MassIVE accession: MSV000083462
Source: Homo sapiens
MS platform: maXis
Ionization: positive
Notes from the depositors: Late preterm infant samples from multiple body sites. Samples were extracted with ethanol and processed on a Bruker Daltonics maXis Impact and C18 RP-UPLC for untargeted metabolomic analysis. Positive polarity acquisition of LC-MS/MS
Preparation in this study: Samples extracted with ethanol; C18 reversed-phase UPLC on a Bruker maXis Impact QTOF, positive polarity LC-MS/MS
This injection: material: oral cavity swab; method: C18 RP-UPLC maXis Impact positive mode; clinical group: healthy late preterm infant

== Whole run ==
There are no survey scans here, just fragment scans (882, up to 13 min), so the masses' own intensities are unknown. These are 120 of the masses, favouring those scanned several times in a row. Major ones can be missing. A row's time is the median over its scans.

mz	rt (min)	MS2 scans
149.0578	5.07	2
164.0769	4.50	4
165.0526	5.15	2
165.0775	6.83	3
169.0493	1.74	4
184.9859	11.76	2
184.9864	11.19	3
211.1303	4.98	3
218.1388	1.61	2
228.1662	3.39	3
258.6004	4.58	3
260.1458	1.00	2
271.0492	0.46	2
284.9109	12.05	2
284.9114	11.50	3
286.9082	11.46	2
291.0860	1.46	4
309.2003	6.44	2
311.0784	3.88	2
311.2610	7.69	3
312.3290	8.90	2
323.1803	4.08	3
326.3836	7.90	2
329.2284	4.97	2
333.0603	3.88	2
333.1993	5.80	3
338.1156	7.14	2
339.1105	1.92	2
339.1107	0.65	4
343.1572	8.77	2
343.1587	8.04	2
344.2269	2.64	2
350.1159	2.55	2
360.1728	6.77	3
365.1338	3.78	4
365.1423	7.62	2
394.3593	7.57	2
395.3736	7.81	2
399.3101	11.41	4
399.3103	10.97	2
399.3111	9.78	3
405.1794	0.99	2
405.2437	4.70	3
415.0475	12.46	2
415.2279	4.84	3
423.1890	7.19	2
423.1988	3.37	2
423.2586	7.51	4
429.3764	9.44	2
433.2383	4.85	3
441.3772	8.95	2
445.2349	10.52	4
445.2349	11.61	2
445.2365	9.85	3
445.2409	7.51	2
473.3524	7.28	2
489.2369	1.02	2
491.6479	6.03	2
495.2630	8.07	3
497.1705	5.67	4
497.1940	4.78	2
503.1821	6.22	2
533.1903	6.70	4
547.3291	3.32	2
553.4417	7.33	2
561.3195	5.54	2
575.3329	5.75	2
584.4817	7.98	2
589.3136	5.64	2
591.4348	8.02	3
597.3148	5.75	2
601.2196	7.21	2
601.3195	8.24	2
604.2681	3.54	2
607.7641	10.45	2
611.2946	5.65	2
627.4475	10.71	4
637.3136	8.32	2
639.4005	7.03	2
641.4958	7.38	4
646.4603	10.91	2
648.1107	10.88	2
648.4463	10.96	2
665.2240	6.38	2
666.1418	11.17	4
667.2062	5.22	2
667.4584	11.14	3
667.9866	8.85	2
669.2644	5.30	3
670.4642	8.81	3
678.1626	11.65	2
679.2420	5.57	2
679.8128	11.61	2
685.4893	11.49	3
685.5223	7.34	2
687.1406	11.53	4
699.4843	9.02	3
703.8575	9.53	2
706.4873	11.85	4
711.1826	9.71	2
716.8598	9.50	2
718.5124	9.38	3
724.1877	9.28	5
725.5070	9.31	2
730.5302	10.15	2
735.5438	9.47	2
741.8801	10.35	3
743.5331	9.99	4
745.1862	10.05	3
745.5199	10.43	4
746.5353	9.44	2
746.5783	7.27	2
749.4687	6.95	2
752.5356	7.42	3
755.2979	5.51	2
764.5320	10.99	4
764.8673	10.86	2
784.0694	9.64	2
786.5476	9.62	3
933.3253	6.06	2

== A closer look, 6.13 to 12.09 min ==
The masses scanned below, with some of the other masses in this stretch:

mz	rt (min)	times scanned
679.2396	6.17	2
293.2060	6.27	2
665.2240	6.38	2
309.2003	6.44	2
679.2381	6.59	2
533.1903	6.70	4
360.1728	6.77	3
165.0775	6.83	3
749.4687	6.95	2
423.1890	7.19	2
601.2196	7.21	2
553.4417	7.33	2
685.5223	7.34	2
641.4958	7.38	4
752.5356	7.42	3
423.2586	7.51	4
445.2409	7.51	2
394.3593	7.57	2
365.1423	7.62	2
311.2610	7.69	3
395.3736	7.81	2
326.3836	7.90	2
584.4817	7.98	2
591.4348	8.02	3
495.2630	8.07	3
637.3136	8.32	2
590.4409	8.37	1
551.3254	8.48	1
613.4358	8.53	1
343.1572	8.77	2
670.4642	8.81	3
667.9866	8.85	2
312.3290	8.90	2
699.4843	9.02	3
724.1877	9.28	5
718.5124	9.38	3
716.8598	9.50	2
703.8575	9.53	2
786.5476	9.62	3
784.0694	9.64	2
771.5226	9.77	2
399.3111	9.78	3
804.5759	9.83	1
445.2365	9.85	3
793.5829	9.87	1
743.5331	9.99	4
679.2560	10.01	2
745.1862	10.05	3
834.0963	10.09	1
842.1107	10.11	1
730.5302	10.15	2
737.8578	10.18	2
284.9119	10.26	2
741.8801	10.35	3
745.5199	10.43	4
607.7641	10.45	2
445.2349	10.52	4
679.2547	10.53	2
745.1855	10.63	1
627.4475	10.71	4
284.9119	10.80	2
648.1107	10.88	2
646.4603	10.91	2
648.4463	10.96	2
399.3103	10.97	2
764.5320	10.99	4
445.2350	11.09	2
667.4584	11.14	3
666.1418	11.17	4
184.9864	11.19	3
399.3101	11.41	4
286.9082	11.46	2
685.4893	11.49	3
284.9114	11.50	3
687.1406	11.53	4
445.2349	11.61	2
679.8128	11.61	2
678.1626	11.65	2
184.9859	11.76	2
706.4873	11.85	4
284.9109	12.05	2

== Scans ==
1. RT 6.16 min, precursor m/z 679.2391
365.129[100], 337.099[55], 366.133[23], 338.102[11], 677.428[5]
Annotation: Candidate ion formulas, none certain: C36H39O13+, score 0.28.

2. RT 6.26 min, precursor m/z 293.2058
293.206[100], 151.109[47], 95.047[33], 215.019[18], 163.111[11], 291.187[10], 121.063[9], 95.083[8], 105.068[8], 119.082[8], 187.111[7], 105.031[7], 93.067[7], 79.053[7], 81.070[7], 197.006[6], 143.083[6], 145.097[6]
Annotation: Best ion formula, uncertain: C16H30NaO3+. This scan alone may not settle the call. (p = 0.69).
Peak assignments:
293.206 precursor
163.111 C9H16NaO+ (loss of C7H14O2)
151.109 C8H16NaO+ (loss of C8H14O2)
121.063 C6H10NaO+ (loss of C10H20O2)
105.031 C5H6NaO+ (loss of C11H24O2)
81.070 C6H9+

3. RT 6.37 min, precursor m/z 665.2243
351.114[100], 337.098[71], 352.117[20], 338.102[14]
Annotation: Candidate ion formulas, none certain: C35H37O13+, score 0.24.

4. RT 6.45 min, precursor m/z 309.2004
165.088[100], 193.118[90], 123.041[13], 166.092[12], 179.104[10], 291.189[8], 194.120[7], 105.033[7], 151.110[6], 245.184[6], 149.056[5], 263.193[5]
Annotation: Candidate ion formulas, none certain: C13H29N2O6+, score 0.17.

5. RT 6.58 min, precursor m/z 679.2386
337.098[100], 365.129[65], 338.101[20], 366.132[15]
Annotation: Candidate ion formulas, none certain: C36H39O13+, score 0.20.

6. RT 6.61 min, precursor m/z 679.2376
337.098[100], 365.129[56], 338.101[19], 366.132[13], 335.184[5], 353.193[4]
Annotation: Candidate ion formulas, none certain: C36H39O13+, score 0.12.

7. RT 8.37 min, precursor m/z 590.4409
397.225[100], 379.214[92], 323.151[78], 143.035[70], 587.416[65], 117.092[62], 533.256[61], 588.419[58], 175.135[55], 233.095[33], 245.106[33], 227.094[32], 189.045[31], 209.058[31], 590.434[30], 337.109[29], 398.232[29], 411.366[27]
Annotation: Candidate ion formulas, none certain: C35H60NO6+, score 0.25.

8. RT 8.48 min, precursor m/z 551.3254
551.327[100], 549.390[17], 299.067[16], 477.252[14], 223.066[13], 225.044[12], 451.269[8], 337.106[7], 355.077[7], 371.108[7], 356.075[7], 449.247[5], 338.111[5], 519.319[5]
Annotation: Best ion formula, uncertain: C33H44FN2O4+. This scan alone may not settle the call. (p = 0.73).
Peak assignments:
551.327 precursor
519.319 C32H43N2O4+ (loss of CHF)
477.252 C29H34FN2O3+ (loss of C4H10O)
299.067 C20H11O3+
223.066 C14H8FN2+
Ranked candidates for C33H43FN2O4 [M+H]+:
0.27 Cc1nc2c(cc(C3CCC(C)(C)CC3)n2C)c(-c2cc(F)c3c(c2C)CCCO3)c1C(OC(C)(C)C)C(=O)O
0.73 something else

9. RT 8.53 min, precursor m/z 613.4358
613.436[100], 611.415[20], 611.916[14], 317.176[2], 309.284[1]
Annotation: Best ion formula, uncertain: C32H62NaO9+. This ion alone may not settle the call.

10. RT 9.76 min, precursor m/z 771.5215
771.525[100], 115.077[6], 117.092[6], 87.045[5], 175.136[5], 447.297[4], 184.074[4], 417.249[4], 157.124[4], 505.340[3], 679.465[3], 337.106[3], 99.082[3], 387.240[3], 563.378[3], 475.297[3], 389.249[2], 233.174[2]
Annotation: Low-mass fragments fit 115.077 C6H11O2+, 87.045 C4H7O2+.

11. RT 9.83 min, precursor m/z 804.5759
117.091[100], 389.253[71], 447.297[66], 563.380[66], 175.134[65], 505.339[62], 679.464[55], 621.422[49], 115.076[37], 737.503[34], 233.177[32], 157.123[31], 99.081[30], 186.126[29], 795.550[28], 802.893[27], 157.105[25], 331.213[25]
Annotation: Unknown.

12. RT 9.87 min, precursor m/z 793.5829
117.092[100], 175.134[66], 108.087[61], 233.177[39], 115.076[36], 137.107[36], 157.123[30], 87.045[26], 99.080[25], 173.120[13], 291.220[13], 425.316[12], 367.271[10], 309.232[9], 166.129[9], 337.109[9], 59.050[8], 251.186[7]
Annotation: Low-mass fragments fit 87.045 C4H7O2+, 59.050 C3H7O+.

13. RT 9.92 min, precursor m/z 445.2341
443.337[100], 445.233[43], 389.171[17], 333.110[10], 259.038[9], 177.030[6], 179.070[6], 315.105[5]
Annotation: Best ion formula, uncertain: C20H39NaO7P+. Much of the strong signal is not assigned to this ion.

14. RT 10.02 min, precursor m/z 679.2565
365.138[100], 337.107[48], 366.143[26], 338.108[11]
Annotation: Candidate ion formulas, none certain: C31H44NaO15+, score 0.11.

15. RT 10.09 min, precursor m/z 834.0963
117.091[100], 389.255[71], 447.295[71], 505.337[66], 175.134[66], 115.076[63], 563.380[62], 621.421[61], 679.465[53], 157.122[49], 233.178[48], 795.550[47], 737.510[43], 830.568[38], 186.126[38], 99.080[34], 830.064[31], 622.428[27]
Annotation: Not annotated.

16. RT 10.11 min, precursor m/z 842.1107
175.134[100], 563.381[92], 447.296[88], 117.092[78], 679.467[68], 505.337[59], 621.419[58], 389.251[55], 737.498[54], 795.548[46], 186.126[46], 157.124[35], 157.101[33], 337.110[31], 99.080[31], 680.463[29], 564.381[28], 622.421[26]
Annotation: Low-mass fragments fit 157.124 C9H17O2+.

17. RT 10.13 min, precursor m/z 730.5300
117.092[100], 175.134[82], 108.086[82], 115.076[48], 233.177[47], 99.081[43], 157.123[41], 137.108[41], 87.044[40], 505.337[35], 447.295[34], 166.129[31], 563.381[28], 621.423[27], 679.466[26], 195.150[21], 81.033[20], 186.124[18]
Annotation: Low-mass fragments fit 137.108 C8H13N2+, 87.044 C4H7O2+.

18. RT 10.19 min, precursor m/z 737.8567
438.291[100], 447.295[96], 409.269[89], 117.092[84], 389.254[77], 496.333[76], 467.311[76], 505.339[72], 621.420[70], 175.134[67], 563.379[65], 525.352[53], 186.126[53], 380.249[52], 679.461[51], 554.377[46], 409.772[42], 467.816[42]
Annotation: Not annotated.

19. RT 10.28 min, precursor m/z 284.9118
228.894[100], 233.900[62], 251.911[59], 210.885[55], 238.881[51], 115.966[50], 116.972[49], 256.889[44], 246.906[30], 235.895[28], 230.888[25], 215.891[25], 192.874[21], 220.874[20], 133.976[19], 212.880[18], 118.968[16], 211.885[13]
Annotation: Likely inorganic or metal-containing ion. (p = 0.80)

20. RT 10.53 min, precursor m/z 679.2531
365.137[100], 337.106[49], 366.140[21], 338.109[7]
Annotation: Candidate ion formulas, none certain: C40H39O10+, score 0.13.

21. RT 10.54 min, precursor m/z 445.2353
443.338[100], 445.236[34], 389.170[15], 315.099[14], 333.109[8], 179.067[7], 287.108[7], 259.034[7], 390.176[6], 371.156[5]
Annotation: Best ion formula, uncertain: C20H39NaO7P+. Much of the strong signal is not assigned to this ion.

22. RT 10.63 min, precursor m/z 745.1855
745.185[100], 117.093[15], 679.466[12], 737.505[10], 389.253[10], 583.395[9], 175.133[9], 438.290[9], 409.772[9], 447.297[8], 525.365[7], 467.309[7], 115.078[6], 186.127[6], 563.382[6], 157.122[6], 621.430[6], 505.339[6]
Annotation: Low-mass fragments fit 117.093 C6H13O2+.

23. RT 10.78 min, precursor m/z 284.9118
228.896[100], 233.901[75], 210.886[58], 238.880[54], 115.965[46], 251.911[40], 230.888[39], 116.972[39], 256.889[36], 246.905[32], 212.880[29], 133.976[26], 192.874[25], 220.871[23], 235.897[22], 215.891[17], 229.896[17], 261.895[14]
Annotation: Likely inorganic or metal-containing ion. (p = 0.80)

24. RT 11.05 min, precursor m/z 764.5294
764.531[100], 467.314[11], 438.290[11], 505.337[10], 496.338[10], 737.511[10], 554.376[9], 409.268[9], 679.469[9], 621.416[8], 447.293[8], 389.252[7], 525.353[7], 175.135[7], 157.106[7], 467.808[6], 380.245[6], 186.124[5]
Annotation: Neutral losses: HCN to 737.511.

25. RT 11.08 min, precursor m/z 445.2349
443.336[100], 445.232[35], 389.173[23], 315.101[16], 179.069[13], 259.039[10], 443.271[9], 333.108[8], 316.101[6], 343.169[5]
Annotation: Best ion formula, uncertain: C20H39NaO7P+. Much of the strong signal is not assigned to this ion.

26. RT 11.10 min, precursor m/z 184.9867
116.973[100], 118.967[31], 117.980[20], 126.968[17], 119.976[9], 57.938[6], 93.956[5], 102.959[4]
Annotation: Likely inorganic or metal-containing ion. (p = 0.80)

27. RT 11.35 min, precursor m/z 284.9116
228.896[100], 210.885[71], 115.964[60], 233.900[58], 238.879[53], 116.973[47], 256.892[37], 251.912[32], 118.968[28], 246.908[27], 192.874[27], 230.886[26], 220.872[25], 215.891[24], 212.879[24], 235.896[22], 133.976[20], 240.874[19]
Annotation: Likely inorganic or metal-containing ion. (p = 0.80)

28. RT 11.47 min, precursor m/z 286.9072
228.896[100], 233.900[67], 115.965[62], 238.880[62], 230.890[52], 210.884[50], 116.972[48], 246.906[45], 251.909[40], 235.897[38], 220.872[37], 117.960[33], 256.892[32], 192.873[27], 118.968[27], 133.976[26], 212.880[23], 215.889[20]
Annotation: Likely inorganic or metal-containing ion. (p = 0.80)

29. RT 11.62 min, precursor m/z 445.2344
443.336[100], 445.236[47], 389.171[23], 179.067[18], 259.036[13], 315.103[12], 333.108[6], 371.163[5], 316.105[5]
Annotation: Best ion formula, uncertain: C20H39NaO7P+.

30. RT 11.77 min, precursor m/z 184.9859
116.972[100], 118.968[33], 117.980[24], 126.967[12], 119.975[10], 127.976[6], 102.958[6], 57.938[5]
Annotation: Likely inorganic or metal-containing ion. (p = 0.80)

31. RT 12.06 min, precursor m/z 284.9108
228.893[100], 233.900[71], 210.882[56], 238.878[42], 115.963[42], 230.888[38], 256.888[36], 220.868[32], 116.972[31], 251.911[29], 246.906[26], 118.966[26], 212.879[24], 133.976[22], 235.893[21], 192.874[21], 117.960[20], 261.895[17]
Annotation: Likely inorganic or metal-containing ion. (p = 0.80)

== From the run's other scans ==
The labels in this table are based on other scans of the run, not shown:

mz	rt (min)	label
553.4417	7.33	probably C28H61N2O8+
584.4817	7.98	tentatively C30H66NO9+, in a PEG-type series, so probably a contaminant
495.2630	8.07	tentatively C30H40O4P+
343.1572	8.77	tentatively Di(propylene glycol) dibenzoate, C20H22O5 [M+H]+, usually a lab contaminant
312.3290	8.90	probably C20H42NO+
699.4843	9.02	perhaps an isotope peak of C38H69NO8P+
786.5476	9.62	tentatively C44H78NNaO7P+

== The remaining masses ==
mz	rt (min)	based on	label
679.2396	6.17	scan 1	unknown
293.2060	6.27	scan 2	tentatively C16H30NaO3+
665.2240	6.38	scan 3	unknown
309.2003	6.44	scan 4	unknown
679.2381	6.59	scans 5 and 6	unknown
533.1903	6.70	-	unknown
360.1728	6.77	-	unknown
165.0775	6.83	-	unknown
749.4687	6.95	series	probably an ethoxylated polymer, in a series with steps of C2H4O
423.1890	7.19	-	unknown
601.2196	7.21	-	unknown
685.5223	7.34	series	probably an ethoxylated polymer, in a series with steps of C2H4O
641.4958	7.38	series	probably an ethoxylated polymer, in a series with steps of C2H4O
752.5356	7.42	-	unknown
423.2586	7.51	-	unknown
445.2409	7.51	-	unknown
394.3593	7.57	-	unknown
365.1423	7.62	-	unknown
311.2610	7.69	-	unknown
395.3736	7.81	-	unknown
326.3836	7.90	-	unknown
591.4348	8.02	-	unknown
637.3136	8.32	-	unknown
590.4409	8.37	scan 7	unknown
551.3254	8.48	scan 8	tentatively C33H44FN2O4+
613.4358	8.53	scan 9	tentatively C32H62NaO9+
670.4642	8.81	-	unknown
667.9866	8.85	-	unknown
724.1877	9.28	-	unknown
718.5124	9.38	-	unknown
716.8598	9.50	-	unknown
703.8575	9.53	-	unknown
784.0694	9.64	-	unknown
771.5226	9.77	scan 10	unknown
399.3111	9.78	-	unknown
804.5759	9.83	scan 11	unknown
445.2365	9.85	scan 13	tentatively C20H39NaO7P+ (the spectrum may be mixed)
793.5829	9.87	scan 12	unknown
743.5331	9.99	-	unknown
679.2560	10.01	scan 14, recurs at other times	unknown (perhaps background, or a peak's tail)
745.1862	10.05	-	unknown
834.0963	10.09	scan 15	unknown
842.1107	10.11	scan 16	unknown
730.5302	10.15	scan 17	unknown
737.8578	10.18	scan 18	unknown
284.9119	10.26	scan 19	probably an inorganic or metal-containing ion
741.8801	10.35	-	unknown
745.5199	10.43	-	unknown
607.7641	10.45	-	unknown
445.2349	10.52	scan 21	tentatively C20H39NaO7P+ (the spectrum may be mixed)
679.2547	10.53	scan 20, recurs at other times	unknown (perhaps background, or a peak's tail)
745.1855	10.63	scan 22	unknown
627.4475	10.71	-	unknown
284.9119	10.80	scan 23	probably an inorganic or metal-containing ion
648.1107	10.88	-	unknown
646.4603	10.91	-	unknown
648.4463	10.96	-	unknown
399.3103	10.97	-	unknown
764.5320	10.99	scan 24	unknown
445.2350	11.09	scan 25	tentatively C20H39NaO7P+ (the spectrum may be mixed)
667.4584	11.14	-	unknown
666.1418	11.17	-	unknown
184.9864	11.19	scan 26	probably an inorganic or metal-containing ion
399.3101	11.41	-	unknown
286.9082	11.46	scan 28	probably an inorganic or metal-containing ion
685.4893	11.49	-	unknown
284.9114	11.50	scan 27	probably an inorganic or metal-containing ion
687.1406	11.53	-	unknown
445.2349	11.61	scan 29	tentatively C20H39NaO7P+
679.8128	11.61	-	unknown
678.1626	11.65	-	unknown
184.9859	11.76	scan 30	probably an inorganic or metal-containing ion
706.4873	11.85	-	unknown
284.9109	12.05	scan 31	probably an inorganic or metal-containing ion